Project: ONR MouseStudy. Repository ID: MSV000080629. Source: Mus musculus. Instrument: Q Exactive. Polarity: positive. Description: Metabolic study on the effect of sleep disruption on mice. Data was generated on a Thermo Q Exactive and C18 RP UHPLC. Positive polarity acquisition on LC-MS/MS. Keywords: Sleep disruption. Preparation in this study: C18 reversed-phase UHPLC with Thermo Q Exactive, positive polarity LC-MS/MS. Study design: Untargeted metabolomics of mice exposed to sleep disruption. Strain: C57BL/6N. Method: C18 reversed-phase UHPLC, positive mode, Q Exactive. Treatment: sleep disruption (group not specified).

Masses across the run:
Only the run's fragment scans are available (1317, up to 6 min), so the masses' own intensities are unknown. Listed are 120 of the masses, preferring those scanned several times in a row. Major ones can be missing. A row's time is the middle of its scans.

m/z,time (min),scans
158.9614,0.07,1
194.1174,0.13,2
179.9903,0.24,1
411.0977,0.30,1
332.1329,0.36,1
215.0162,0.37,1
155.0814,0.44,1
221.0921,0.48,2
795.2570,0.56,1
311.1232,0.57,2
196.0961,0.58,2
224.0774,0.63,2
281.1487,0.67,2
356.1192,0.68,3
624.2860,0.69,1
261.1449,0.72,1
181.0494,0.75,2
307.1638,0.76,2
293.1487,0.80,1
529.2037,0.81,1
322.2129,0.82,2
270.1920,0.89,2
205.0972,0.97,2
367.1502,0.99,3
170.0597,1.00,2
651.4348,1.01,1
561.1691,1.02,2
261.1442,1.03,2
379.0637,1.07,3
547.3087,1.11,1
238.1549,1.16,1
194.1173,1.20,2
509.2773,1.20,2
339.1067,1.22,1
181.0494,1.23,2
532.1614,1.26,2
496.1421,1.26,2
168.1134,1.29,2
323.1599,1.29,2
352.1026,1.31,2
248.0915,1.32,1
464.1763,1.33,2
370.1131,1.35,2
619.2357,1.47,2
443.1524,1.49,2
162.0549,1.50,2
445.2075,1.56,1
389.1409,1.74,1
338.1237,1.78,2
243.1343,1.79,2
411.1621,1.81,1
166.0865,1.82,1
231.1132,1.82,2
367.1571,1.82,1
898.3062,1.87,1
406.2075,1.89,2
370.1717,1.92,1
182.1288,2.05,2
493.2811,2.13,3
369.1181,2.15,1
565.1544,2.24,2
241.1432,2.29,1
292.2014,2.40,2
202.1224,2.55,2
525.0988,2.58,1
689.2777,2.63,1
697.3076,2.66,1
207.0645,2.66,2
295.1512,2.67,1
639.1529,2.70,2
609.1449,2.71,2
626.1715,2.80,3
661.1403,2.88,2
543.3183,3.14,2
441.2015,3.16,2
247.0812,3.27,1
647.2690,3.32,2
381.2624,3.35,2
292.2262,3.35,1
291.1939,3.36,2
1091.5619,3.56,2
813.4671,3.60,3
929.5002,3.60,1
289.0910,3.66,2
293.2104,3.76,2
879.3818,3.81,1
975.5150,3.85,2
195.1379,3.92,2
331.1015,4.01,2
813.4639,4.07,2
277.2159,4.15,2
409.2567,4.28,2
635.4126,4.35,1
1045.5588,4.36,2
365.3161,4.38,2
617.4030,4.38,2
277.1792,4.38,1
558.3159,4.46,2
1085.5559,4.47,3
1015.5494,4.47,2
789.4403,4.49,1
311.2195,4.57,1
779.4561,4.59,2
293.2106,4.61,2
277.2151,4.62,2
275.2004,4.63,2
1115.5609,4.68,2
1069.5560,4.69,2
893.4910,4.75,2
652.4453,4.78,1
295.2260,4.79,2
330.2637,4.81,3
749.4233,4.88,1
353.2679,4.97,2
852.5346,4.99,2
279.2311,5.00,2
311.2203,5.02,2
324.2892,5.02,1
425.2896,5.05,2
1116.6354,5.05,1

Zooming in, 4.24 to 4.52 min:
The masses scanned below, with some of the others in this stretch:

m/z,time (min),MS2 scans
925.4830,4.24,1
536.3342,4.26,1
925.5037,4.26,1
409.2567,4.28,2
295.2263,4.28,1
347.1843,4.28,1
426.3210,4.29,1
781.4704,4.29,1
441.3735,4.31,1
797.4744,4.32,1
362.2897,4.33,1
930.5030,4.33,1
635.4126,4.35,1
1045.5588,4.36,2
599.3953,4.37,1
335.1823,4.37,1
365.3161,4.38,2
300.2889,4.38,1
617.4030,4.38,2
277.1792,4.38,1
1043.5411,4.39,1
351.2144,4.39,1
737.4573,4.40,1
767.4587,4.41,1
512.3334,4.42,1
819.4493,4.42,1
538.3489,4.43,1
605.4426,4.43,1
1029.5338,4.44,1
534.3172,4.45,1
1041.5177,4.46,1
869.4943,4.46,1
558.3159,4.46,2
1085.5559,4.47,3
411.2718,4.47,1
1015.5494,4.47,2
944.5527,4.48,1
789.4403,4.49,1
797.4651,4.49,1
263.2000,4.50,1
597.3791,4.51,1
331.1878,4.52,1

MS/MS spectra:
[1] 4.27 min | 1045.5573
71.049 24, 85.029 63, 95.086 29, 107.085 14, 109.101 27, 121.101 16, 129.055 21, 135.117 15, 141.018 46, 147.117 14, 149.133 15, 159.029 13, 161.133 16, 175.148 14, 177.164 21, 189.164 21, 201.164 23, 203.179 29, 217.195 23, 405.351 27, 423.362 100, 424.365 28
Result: Ion formula C52H85O21+; adduct and structure open. Confidence 1.00.
Annotated peaks: m/z 71.049 C4H7O+; m/z 85.029 C4H5O2+; m/z 95.086 C7H11+; m/z 107.085 C8H11+; m/z 109.101 C8H13+; m/z 121.101 C9H13+; m/z 129.055 C6H9O3+; m/z 135.117 C10H15+; m/z 141.018 C6H5O4+; m/z 147.117 C11H15+; m/z 149.133 C11H17+; m/z 159.029 C6H7O5+; m/z 161.133 C12H17+; m/z 175.148 C13H19+; m/z 177.164 C13H21+; m/z 189.164 C14H21+; m/z 201.164 C15H21+; m/z 203.179 C15H23+; m/z 217.195 C16H25+; m/z 405.351 C30H45+; m/z 423.362 C30H47O+

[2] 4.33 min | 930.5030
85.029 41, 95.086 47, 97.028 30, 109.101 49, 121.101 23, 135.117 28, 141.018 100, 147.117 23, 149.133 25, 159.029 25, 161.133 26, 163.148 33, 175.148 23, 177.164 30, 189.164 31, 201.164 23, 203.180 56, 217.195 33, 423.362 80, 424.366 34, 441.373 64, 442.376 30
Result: Ion formula probably C46H76NO18+. Confidence 0.56.
Annotated peaks: m/z 85.029 C4H5O2+; m/z 95.086 C7H11+; m/z 97.028 C5H5O2+; m/z 109.101 C8H13+; m/z 121.101 C9H13+; m/z 135.117 C10H15+; m/z 141.018 C6H5O4+; m/z 147.117 C11H15+; m/z 149.133 C11H17+; m/z 159.029 C6H7O5+; m/z 161.133 C12H17+; m/z 163.148 C12H19+; m/z 175.148 C13H19+; m/z 177.164 C13H21+; m/z 189.164 C14H21+; m/z 201.164 C15H21+; m/z 203.180 C15H23+; m/z 217.195 C16H25+; m/z 423.362 C30H47O+; m/z 441.373 C30H49O2+
Possible structures for C46H72O18 [M+NH4]+ (probability): 10% CC1(C)CCC2(C(=O)O)C(O)CC3(C)C(=CCC4C5(C)CCC(OC6OCC(O)C(OC7OCC(O)C(O)C7O)C6OC6OC(CO)C(O)C(O)C6O)C(C)(C=O)C5CCC43C)C2C1; 5% CC1(C)CCC2(C(=O)O)CCC3(C)C(=CCC4C5(C)CCC(OC6OC(C(=O)O)C(OC7OC(O)C(O)C7(O)CO)C(O)C6OC6OCC(O)C(O)C6O)C(C)(C)C5CCC43C)C2C1; 85% other

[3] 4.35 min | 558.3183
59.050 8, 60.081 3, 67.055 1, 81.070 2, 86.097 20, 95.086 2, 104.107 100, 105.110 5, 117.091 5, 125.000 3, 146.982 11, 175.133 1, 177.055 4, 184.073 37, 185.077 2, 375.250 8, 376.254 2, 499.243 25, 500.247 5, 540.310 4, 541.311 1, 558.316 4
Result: C26H50NNaO8P+; most likely C26H50NO8P as [M+Na]+. No structure assigned. Confidence 0.94.
Annotated peaks: m/z 59.050 C3H7O+; m/z 86.097 C5H12N+; m/z 104.107 C5H14NO+; m/z 117.091 C6H13O2+; m/z 146.982 C2H5NaO4P+; m/z 375.250 C21H36NaO4+; m/z 499.243 C23H41NaO8P+ loss of C3H9N; m/z 558.316 C26H50NNaO8P+ (precursor)

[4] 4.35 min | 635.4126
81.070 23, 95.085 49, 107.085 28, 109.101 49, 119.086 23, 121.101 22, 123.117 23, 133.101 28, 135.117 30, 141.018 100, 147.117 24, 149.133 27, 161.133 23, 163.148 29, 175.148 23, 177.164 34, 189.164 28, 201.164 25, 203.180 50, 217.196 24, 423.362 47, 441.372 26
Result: By mass alone: 163.148 C12H19+, 161.133 C12H17+, 149.133 C11H17+, 147.117 C11H15+, 135.117 C10H15+, 133.101 C10H13+, 123.117 C9H15+, 121.101 C9H13+, 119.086 C9H11+, 109.101 C8H13+, 107.085 C8H11+, 95.085 C7H11+, 81.070 C6H9+.

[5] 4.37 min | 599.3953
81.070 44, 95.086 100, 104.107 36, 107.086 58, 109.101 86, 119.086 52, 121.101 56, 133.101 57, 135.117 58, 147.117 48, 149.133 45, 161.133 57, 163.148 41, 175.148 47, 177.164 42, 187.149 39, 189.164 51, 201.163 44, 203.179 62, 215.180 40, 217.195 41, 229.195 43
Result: [M+H-2H2O]+ of C36H58O9; a weak lead is soyasapogenol B 3-O-beta-glucuronide, CC1(C)CC(O)C2(C)CCC3(C)C(=CCC4C5(C)CCC(OC6OC(C(=O)O)C(O)C(O)C6O)C(C)(CO)C5CCC43C)C2C1 or something close to it. Confidence 0.50.
Annotated peaks: m/z 81.070 C6H9+; m/z 95.086 C7H11+; m/z 107.086 C8H11+; m/z 109.101 C8H13+; m/z 119.086 C9H11+; m/z 121.101 C9H13+; m/z 133.101 C10H13+; m/z 135.117 C10H15+; m/z 147.117 C11H15+; m/z 149.133 C11H17+; m/z 161.133 C12H17+; m/z 163.148 C12H19+; m/z 175.148 C13H19+; m/z 177.164 C13H21+; m/z 187.149 C14H19+; m/z 189.164 C14H21+; m/z 201.163 C15H21+; m/z 203.179 C15H23+; m/z 215.180 C16H23+; m/z 217.195 C16H25+; m/z 229.195 C17H25+
Possible structures for C36H58O9 [M+H-2H2O]+ (probability): 24% soyasapogenol B 3-O-beta-glucuronide, CC1(C)CC(O)C2(C)CCC3(C)C(=CCC4C5(C)CCC(OC6OC(C(=O)O)C(O)C(O)C6O)C(C)(CO)C5CCC43C)C2C1; 76% other

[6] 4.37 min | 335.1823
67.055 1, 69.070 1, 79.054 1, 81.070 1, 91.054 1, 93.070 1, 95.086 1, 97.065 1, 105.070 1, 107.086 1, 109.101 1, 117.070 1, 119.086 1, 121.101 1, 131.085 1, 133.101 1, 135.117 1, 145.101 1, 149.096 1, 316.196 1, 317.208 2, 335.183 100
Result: C17H28NaO5+; most likely C17H28O5 as [M+Na]+. No structure assigned. Confidence 0.77.
Annotated peaks: m/z 67.055 C5H7+; m/z 69.070 C5H9+; m/z 79.054 C6H7+; m/z 81.070 C6H9+; m/z 91.054 C7H7+; m/z 93.070 C7H9+; m/z 95.086 C7H11+; m/z 97.065 C6H9O+; m/z 105.070 C8H9+; m/z 107.086 C8H11+; m/z 109.101 C8H13+; m/z 117.070 C9H9+; m/z 119.086 C9H11+; m/z 121.101 C9H13+; m/z 131.085 C10H11+; m/z 133.101 C10H13+; m/z 135.117 C10H15+; m/z 145.101 C11H13+; m/z 149.096 C10H13O+; m/z 335.183 C17H28NaO5+ (precursor)

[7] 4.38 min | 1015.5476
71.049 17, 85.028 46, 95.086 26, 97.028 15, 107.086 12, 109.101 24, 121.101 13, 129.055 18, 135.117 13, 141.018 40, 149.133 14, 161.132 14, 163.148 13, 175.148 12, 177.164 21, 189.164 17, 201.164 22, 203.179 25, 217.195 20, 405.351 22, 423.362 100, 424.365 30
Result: Ion formula C51H83O20+; adduct and structure open. Confidence 0.97.
Annotated peaks: m/z 71.049 C4H7O+; m/z 85.028 C4H5O2+; m/z 95.086 C7H11+; m/z 97.028 C5H5O2+; m/z 107.086 C8H11+; m/z 109.101 C8H13+; m/z 121.101 C9H13+; m/z 129.055 C6H9O3+; m/z 135.117 C10H15+; m/z 141.018 C6H5O4+; m/z 149.133 C11H17+; m/z 161.132 C12H17+; m/z 163.148 C12H19+; m/z 175.148 C13H19+; m/z 177.164 C13H21+; m/z 189.164 C14H21+; m/z 201.164 C15H21+; m/z 203.179 C15H23+; m/z 217.195 C16H25+; m/z 405.351 C30H45+; m/z 423.362 C30H47O+

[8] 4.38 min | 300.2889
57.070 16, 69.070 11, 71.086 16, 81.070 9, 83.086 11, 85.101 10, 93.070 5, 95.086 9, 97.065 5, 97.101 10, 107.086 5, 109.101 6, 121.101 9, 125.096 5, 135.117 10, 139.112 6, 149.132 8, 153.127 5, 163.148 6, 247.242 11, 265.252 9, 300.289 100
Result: Level 3: related to FA 18:1 amide, with +H2O (+18.0106 Da). (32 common, 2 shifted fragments) Ion formula C18H38NO2+. Likely change: water added: a hydrated form, or a less dehydrated ion of the same compound. The scaffold is a hypothesis.
Annotated peaks: m/z 57.070 C4H9+; m/z 69.070 C5H9+; m/z 71.086 C5H11+; m/z 81.070 C6H9+; m/z 83.086 C6H11+; m/z 85.101 C6H13+; m/z 93.070 C7H9+; m/z 95.086 C7H11+; m/z 97.065 C6H9O+; m/z 97.101 C7H13+; m/z 107.086 C8H11+; m/z 109.101 C8H13+; m/z 121.101 C9H13+; m/z 125.096 C8H13O+; m/z 135.117 C10H15+; m/z 139.112 C9H15O+; m/z 149.132 C11H17+; m/z 153.127 C10H17O+; m/z 163.148 C12H19+; m/z 247.242 C18H31+ loss of 2 H2O + NH3; m/z 265.252 C18H33O+ loss of H2O + NH3; m/z 300.289 C18H38NO2+ (precursor)

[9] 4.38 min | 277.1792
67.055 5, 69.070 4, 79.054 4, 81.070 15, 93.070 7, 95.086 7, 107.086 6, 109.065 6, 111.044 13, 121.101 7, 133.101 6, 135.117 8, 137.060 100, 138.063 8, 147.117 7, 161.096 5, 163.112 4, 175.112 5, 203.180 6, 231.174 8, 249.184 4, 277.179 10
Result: Ion formula C17H25O3+; adduct and structure open. Confidence 1.00.
Annotated peaks: m/z 67.055 C5H7+; m/z 69.070 C5H9+; m/z 81.070 C6H9+; m/z 93.070 C7H9+; m/z 95.086 C7H11+; m/z 107.086 C8H11+; m/z 109.065 C7H9O+; m/z 111.044 C6H7O2+; m/z 121.101 C9H13+; m/z 133.101 C10H13+; m/z 135.117 C10H15+; m/z 137.060 C8H9O2+; m/z 147.117 C11H15+; m/z 161.096 C11H13O+; m/z 163.112 C11H15O+; m/z 175.112 C12H15O+; m/z 203.180 C15H23+ loss of C2H2O3; m/z 231.174 C16H23O+ loss of CH2O2; m/z 249.184 C16H25O2+ loss of CO; m/z 277.179 C17H25O3+ (precursor)

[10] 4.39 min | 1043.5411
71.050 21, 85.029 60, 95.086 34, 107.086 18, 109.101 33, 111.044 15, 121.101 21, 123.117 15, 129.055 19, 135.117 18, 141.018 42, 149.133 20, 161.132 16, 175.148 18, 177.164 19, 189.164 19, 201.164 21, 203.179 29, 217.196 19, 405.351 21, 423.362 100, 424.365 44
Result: Ion formula C52H83O21+; adduct and structure open. Confidence 0.98. Likely class: Prenol lipids.
Annotated peaks: m/z 71.050 C4H7O+; m/z 85.029 C4H5O2+; m/z 95.086 C7H11+; m/z 107.086 C8H11+; m/z 109.101 C8H13+; m/z 111.044 C6H7O2+; m/z 121.101 C9H13+; m/z 123.117 C9H15+; m/z 129.055 C6H9O3+; m/z 135.117 C10H15+; m/z 141.018 C6H5O4+; m/z 149.133 C11H17+; m/z 161.132 C12H17+; m/z 175.148 C13H19+; m/z 177.164 C13H21+; m/z 189.164 C14H21+; m/z 201.164 C15H21+; m/z 203.179 C15H23+; m/z 217.196 C16H25+; m/z 405.351 C30H45+; m/z 423.362 C30H47O+

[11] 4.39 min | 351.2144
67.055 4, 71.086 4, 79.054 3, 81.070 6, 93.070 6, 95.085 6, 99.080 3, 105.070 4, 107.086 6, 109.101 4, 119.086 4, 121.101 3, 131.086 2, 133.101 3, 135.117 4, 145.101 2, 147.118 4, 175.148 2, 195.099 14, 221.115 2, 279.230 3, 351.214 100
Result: C18H32NaO5+; most likely C18H32O5 as [M+Na]+. No structure assigned. Confidence 0.96. Likely class: Fatty Acyls.
Annotated peaks: m/z 67.055 C5H7+; m/z 71.086 C5H11+; m/z 79.054 C6H7+; m/z 81.070 C6H9+; m/z 93.070 C7H9+; m/z 95.085 C7H11+; m/z 99.080 C6H11O+; m/z 105.070 C8H9+; m/z 107.086 C8H11+; m/z 109.101 C8H13+; m/z 119.086 C9H11+; m/z 121.101 C9H13+; m/z 131.086 C10H11+; m/z 133.101 C10H13+; m/z 135.117 C10H15+; m/z 145.101 C11H13+; m/z 147.118 C11H15+; m/z 175.148 C13H19+; m/z 195.099 C9H16NaO3+; m/z 221.115 C11H18NaO3+; m/z 351.214 C18H32NaO5+ (precursor)

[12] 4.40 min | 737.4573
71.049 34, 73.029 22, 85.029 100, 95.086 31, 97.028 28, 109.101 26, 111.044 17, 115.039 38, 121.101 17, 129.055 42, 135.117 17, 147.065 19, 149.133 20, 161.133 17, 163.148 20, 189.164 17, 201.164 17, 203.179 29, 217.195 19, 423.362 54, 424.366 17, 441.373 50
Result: By mass alone: 163.148 C12H19+, 161.133 C12H17+, 149.133 C11H17+, 135.117 C10H15+, 121.101 C9H13+, 115.039 C5H7O3+, 109.101 C8H13+, 95.086 C7H11+, 85.029 C4H5O2+, 73.029 C3H5O2+, 71.049 C4H7O+.

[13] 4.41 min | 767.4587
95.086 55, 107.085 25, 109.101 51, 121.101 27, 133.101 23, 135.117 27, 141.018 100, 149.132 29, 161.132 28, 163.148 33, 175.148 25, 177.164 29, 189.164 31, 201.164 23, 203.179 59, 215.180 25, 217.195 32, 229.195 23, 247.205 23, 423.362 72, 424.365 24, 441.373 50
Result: Likely Soyasaponin IV, CC1(C)CC(O)C2(C)CCC3(C)C(=CCC4C5(C)CCC(OC6OC(C(=O)O)C(O)C(O)C6OC6OCC(O)C(O)C6O)C(C)(CO)C5CCC43C)C2C1 or a close isomer (C41H66O13, [M+H]+). Confidence 0.89.
Annotated peaks: m/z 95.086 C7H11+; m/z 107.085 C8H11+; m/z 109.101 C8H13+; m/z 121.101 C9H13+; m/z 133.101 C10H13+; m/z 135.117 C10H15+; m/z 141.018 C6H5O4+; m/z 149.132 C11H17+; m/z 161.132 C12H17+; m/z 163.148 C12H19+; m/z 175.148 C13H19+; m/z 177.164 C13H21+; m/z 189.164 C14H21+; m/z 201.164 C15H21+; m/z 203.179 C15H23+; m/z 215.180 C16H23+; m/z 217.195 C16H25+; m/z 229.195 C17H25+; m/z 247.205 C17H27O+; m/z 423.362 C30H47O+; m/z 441.373 C30H49O2+
Possible structures for C41H66O13 [M+H]+ (probability): 18% Soyasaponin IV, CC1(C)CC(O)C2(C)CCC3(C)C(=CCC4C5(C)CCC(OC6OC(C(=O)O)C(O)C(O)C6OC6OCC(O)C(O)C6O)C(C)(CO)C5CCC43C)C2C1; 82% other

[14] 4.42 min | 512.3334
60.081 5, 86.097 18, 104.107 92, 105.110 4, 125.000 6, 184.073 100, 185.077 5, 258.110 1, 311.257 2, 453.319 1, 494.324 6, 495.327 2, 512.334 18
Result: Ion formula probably C24H51NO8P+. The call may need more than this one scan. Confidence 0.59.
Annotated peaks: m/z 60.081 C3H10N+; m/z 86.097 C5H12N+; m/z 104.107 C5H14NO+; m/z 125.000 C2H6O4P+; m/z 184.073 C5H15NO4P+; m/z 494.324 C24H49NO7P+ loss of H2O; m/z 512.334 C24H51NO8P+ (precursor)

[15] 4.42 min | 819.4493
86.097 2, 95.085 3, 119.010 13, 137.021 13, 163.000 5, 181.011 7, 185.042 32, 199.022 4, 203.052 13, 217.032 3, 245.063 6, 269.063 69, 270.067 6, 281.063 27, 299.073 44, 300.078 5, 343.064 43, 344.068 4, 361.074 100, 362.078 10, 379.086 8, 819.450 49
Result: C42H68NaO14+; most likely C42H68O14 as [M+Na]+. No structure assigned. Confidence 0.99. Likely class: Prenol lipids.
Annotated peaks: m/z 119.010 C5H4NaO2+; m/z 137.021 C5H6NaO3+; m/z 163.000 C6H4NaO4+; m/z 181.011 C6H6NaO5+; m/z 185.042 C6H10NaO5+; m/z 199.022 C6H8NaO6+; m/z 203.052 C6H12NaO6+; m/z 245.063 C8H14NaO7+; m/z 269.063 C10H14NaO7+; m/z 281.063 C11H14NaO7+; m/z 299.073 C11H16NaO8+; m/z 819.450 C42H68NaO14+ (precursor)
Possible structures for C42H68O14 [M+Na]+ (probability): 47% Soyasaponin III, CC1(C)CC(O)C2(C)CCC3(C)C(=CCC4C5(C)CCC(OC6OC(C(=O)O)C(O)C(O)C6OC6OC(CO)C(O)C(O)C6O)C(C)(CO)C5CCC43C)C2C1; 5% CC1(C)CCC2(CO)C(O)CC3(C)C(=CCC4C5(C)CCC(OC6OC(C(=O)O)C(O)C(O)C6OC6OC(CO)C(O)C(O)C6O)C(C)(C)C5CCC43C)C2C1; 4% CC1(C)CCC2(C(=O)O)CCC3(C)C(CCC4C5(C)CCCC(C)(OC6OC(C(=O)O)C(O)C(O)C6OC6OC(CO)C(O)C(O)C6O)C5CCC43C)C2(C)C1; 44% other

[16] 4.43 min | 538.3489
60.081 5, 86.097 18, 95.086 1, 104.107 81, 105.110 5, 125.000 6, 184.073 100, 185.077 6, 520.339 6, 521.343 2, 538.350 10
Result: Lipid LPC 18:1;O (C26H52NO8P, [M+H]+); chains and positions are not fixed. Confidence 0.91.
Annotated peaks: m/z 60.081 C3H10N+; m/z 86.097 C5H12N+; m/z 104.107 C5H14NO+; m/z 125.000 C2H6O4P+; m/z 184.073 C5H15NO4P+; m/z 520.339 C26H51NO7P+ loss of H2O; m/z 538.350 C26H53NO8P+ (precursor)

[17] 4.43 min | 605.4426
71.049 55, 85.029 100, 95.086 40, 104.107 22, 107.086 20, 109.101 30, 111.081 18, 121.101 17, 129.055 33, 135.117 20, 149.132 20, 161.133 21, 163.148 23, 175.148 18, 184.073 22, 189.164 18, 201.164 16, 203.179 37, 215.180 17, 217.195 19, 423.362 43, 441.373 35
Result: C36H61O7+; most likely C36H60O7 as [M+H]+. No structure assigned. Confidence 0.71.
Annotated peaks: m/z 71.049 C4H7O+; m/z 85.029 C4H5O2+; m/z 95.086 C7H11+; m/z 107.086 C8H11+; m/z 109.101 C8H13+; m/z 111.081 C7H11O+; m/z 121.101 C9H13+; m/z 129.055 C6H9O3+; m/z 135.117 C10H15+; m/z 149.132 C11H17+; m/z 161.133 C12H17+; m/z 163.148 C12H19+; m/z 175.148 C13H19+; m/z 189.164 C14H21+; m/z 201.164 C15H21+; m/z 203.179 C15H23+; m/z 215.180 C16H23+; m/z 217.195 C16H25+; m/z 423.362 C30H47O+; m/z 441.373 C30H49O2+

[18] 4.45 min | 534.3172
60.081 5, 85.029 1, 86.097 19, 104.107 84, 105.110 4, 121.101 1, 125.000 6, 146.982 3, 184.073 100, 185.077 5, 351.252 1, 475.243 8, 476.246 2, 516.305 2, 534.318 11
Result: Probably PC 18:2, C26H48NO8P, as [M+H]+. Confidence 0.88.
Annotated peaks: m/z 60.081 C3H10N+; m/z 86.097 C5H12N+; m/z 104.107 C5H14NO+; m/z 125.000 C2H6O4P+; m/z 184.073 C5H15NO4P+; m/z 475.243 C23H40O8P+ loss of C3H9N; m/z 534.318 C26H49NO8P+ (precursor)

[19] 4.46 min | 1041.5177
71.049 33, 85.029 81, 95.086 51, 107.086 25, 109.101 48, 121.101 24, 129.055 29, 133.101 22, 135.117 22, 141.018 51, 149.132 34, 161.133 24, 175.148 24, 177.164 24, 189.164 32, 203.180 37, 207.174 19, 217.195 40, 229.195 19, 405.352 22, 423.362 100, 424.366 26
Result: By mass alone: 161.133 C12H17+, 149.132 C11H17+, 135.117 C10H15+, 133.101 C10H13+, 121.101 C9H13+, 109.101 C8H13+, 107.086 C8H11+, 95.086 C7H11+, 85.029 C4H5O2+, 71.049 C4H7O+.

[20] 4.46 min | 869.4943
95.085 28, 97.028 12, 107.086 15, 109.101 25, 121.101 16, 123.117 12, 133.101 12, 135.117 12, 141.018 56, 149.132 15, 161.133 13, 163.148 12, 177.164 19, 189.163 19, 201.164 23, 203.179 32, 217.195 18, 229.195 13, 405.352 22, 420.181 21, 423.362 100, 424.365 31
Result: Ion formula C45H73O16+; adduct and structure open. Confidence 0.98.
Annotated peaks: m/z 95.085 C7H11+; m/z 97.028 C5H5O2+; m/z 107.086 C8H11+; m/z 109.101 C8H13+; m/z 121.101 C9H13+; m/z 123.117 C9H15+; m/z 133.101 C10H13+; m/z 135.117 C10H15+; m/z 141.018 C6H5O4+; m/z 149.132 C11H17+; m/z 161.133 C12H17+; m/z 163.148 C12H19+; m/z 177.164 C13H21+; m/z 189.163 C14H21+; m/z 201.164 C15H21+; m/z 203.179 C15H23+; m/z 217.195 C16H25+; m/z 229.195 C17H25+; m/z 405.352 C30H45+; m/z 423.362 C30H47O+

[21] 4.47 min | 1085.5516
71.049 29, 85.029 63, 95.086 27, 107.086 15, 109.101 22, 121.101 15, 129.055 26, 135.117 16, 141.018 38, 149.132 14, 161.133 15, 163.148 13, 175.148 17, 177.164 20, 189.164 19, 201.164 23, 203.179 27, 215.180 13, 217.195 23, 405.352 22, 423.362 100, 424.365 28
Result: Ion formula C54H85O22+; adduct and structure open. Confidence 0.98.
Annotated peaks: m/z 71.049 C4H7O+; m/z 85.029 C4H5O2+; m/z 95.086 C7H11+; m/z 107.086 C8H11+; m/z 109.101 C8H13+; m/z 121.101 C9H13+; m/z 129.055 C6H9O3+; m/z 135.117 C10H15+; m/z 141.018 C6H5O4+; m/z 149.132 C11H17+; m/z 161.133 C12H17+; m/z 163.148 C12H19+; m/z 175.148 C13H19+; m/z 177.164 C13H21+; m/z 189.164 C14H21+; m/z 201.164 C15H21+; m/z 203.179 C15H23+; m/z 215.180 C16H23+; m/z 217.195 C16H25+; m/z 405.352 C30H45+; m/z 423.362 C30H47O+
Possible structures for C54H84O22 [M+H]+ (probability): 23% CC1=C(O)C(=O)CC(OC2CC(C)(C)CC3C4=CCC5C6(C)CCC(OC7OC(C(=O)O)C(O)C(O)C7OC7OC(CO)C(O)C(O)C7OC7OC(CO)C(O)C(O)C7O)C(C)(CO)C6CCC5(C)C4(C)CCC23C)O1; 3% CC1=C(O)C(=O)CC(OC23CCC(C)(C)CC2C2=CCC4C5(C)CCC(OC6OC(C(=O)O)C(O)C(O)C6OC6OC(CO)C(O)C(O)C6OC6OC(CO)C(O)C(O)C6O)C(C)(CO)C5CCC4(C)C2(C)CC3C)O1; 74% other

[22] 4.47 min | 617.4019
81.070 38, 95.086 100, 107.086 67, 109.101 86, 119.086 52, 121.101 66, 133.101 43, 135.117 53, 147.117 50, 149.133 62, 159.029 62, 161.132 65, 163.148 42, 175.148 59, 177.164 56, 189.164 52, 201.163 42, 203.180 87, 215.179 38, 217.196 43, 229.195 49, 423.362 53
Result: Comes out with scan 5, and together they fit one molecule, C36H58O9, as [M+H-2H2O]+ there and [M+H-H2O]+ here. That would make the ion C36H57O8+.
Annotated peaks: m/z 81.070 C6H9+; m/z 95.086 C7H11+; m/z 107.086 C8H11+; m/z 109.101 C8H13+; m/z 119.086 C9H11+; m/z 121.101 C9H13+; m/z 133.101 C10H13+; m/z 135.117 C10H15+; m/z 147.117 C11H15+; m/z 149.133 C11H17+; m/z 159.029 C6H7O5+; m/z 161.132 C12H17+; m/z 163.148 C12H19+; m/z 175.148 C13H19+; m/z 177.164 C13H21+; m/z 189.164 C14H21+; m/z 201.163 C15H21+; m/z 203.180 C15H23+; m/z 215.179 C16H23+; m/z 217.196 C16H25+; m/z 229.195 C17H25+; m/z 423.362 C30H47O+

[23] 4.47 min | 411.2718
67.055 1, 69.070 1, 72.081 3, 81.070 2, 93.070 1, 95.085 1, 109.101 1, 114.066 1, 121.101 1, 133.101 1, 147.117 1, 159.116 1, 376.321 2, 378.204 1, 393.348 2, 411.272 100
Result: C21H40NaO6+; most likely C21H40O6 as [M+Na]+. No structure assigned. Another ion of the same compound would help confirm this. Confidence 0.79.
Annotated peaks: m/z 67.055 C5H7+; m/z 69.070 C5H9+; m/z 81.070 C6H9+; m/z 93.070 C7H9+; m/z 95.085 C7H11+; m/z 109.101 C8H13+; m/z 121.101 C9H13+; m/z 133.101 C10H13+; m/z 147.117 C11H15+; m/z 159.116 C12H15+; m/z 411.272 C21H40NaO6+ (precursor)

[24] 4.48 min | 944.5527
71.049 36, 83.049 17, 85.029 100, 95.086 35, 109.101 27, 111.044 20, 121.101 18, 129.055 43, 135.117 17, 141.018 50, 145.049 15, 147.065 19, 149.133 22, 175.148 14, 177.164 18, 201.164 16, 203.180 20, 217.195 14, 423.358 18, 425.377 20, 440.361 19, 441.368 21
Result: [M+NH4]+ of C48H78O17; a weak lead is CC1OC(OC2C(OC3C(OC4CCC5(C)C(CCC6(C)C5CC=C5C7CC(C)(C)CC(O)C7(C)CCC56C)C4(C)C)OC(C(=O)O)C(O)C3O)OC(CO)C(O)C2O)C(O)C(O)C1O or something close to it. Confidence 0.65. Likely class: Organooxygen compounds.
Annotated peaks: m/z 71.049 C4H7O+; m/z 83.049 C5H7O+; m/z 85.029 C4H5O2+; m/z 95.086 C7H11+; m/z 109.101 C8H13+; m/z 111.044 C6H7O2+; m/z 121.101 C9H13+; m/z 129.055 C6H9O3+; m/z 135.117 C10H15+; m/z 141.018 C6H5O4+; m/z 145.049 C6H9O4+; m/z 147.065 C6H11O4+; m/z 149.133 C11H17+; m/z 175.148 C13H19+; m/z 177.164 C13H21+; m/z 201.164 C15H21+; m/z 203.180 C15H23+; m/z 217.195 C16H25+; m/z 425.377 C30H49O+

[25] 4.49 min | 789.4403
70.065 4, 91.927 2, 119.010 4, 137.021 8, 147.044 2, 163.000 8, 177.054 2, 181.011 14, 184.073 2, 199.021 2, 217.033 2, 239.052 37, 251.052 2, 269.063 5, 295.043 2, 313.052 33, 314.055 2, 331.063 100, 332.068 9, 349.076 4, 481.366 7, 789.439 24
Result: Appears at about the same time as scan 13, and the two masses fit one molecule, C41H66O13, as [M+H]+ there and [M+Na]+ here. The ion is then C41H66NaO13+.
Annotated peaks: m/z 119.010 C5H4NaO2+; m/z 137.021 C5H6NaO3+; m/z 163.000 C6H4NaO4+; m/z 181.011 C6H6NaO5+; m/z 239.052 C9H12NaO6+; m/z 269.063 C10H14NaO7+; m/z 313.052 C11H14NaO9+; m/z 331.063 C11H16NaO10+; m/z 789.439 C41H66NaO13+ (precursor)

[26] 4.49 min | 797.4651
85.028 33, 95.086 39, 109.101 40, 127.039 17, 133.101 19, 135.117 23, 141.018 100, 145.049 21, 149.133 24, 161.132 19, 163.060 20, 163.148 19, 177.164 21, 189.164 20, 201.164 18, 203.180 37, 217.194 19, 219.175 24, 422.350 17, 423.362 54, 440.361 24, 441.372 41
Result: Comes out with scan 15, and together they fit one molecule, C42H68O14, as [M+Na]+ there and [M+H]+ here. [M+H]+ of C42H68O14; a weak lead is Soyasaponin III, CC1(C)CC(O)C2(C)CCC3(C)C(=CCC4C5(C)CCC(OC6OC(C(=O)O)C(O)C(O)C6OC6OC(CO)C(O)C(O)C6O)C(C)(CO)C5CCC43C)C2C1 or something close to it. Confidence 0.52.
Annotated peaks: m/z 85.028 C4H5O2+; m/z 95.086 C7H11+; m/z 109.101 C8H13+; m/z 127.039 C6H7O3+; m/z 133.101 C10H13+; m/z 135.117 C10H15+; m/z 141.018 C6H5O4+; m/z 145.049 C6H9O4+; m/z 149.133 C11H17+; m/z 161.132 C12H17+; m/z 163.060 C6H11O5+; m/z 163.148 C12H19+; m/z 177.164 C13H21+; m/z 189.164 C14H21+; m/z 201.164 C15H21+; m/z 203.180 C15H23+; m/z 217.194 C16H25+; m/z 219.175 C15H23O+; m/z 423.362 C30H47O+; m/z 441.372 C30H49O2+
Possible structures for C42H68O14 [M+H]+ (probability): 29% Soyasaponin III, CC1(C)CC(O)C2(C)CCC3(C)C(=CCC4C5(C)CCC(OC6OC(C(=O)O)C(O)C(O)C6OC6OC(CO)C(O)C(O)C6O)C(C)(CO)C5CCC43C)C2C1; 71% other

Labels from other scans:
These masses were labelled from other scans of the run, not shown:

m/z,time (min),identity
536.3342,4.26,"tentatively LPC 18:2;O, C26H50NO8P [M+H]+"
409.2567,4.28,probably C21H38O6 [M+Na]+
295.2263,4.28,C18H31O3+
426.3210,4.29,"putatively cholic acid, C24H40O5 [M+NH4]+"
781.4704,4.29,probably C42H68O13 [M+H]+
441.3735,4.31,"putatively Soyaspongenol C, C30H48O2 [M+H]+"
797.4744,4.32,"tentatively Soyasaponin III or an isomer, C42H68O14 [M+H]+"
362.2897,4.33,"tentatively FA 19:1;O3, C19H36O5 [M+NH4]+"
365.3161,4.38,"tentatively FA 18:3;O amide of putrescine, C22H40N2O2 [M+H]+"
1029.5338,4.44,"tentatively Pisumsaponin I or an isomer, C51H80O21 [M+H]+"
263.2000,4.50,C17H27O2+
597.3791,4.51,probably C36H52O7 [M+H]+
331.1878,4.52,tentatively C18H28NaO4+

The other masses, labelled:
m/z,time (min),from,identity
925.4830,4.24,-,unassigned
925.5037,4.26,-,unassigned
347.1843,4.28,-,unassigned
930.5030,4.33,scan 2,tentatively C46H76NO18+
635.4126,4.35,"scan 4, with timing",probably [M+H]+ of the molecule that gives 599.3953 (tentatively soyasapogenol B 3-O-beta-glucuronide or an isomer)
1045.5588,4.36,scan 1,C52H85O21+
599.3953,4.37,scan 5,"tentatively soyasapogenol B 3-O-beta-glucuronide or an isomer, C36H58O9 [M+H-2H2O]+"
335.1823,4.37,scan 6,probably C17H28O5 [M+Na]+
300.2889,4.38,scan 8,C18H38NO2+
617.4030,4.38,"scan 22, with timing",probably [M+H-H2O]+ of the molecule that gives 599.3953 (tentatively soyasapogenol B 3-O-beta-glucuronide or an isomer)
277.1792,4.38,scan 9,C17H25O3+
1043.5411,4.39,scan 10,C52H83O21+
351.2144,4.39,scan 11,probably C18H32O5 [M+Na]+
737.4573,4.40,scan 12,unassigned
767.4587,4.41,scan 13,"likely Soyasaponin IV or an isomer, C41H66O13 [M+H]+"
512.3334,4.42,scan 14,tentatively C24H51NO8P+
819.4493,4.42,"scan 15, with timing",probably [M+Na]+ of the molecule that gives 797.4651 (tentatively Soyasaponin III or an isomer)
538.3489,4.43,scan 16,"LPC 18:1;O, C26H52NO8P [M+H]+"
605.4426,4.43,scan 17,probably C36H60O7 [M+H]+
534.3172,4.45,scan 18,"likely PC 18:2, C26H48NO8P [M+H]+"
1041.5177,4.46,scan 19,unassigned
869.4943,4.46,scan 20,C45H73O16+
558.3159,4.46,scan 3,probably C26H50NO8P [M+Na]+
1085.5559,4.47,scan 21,C54H85O22+
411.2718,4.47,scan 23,probably C21H40O6 [M+Na]+
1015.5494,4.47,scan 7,C51H83O20+
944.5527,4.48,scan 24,"tentatively CC1OC(OC2C(OC3C(OC4CCC5(C)C(CCC6(C)C5CC=C5C7CC(C)(C)CC(O)C7(C)CCC56C)C4(C)C)OC(C(=O)O)C(O)C3O)OC(CO)C(O)C2O)C(O)C(O)C1O or an isomer, C48H78O17 [M+NH4]+"
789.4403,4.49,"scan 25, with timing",probably [M+Na]+ of the molecule that gives 767.4587 (likely Soyasaponin IV or an isomer)
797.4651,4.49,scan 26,"tentatively Soyasaponin III or an isomer, C42H68O14 [M+H]+"

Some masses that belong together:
- At 4.37 min, 3 masses probably come from one molecule, tentatively soyasapogenol B 3-O-beta-glucuronide or an isomer (C36H58O9): 599.3953 [M+H-2H2O]+, 635.4126 [M+H]+ and 617.4030 [M+H-H2O]+.
- At 4.41 min, 2 masses probably come from one molecule, likely Soyasaponin IV or an isomer (C41H66O13): 767.4587 [M+H]+ and 789.4403 [M+Na]+.
- At 4.49 min, 2 masses probably come from one molecule, tentatively Soyasaponin III or an isomer (C42H68O14): 797.4651 [M+H]+ and 819.4493 [M+Na]+.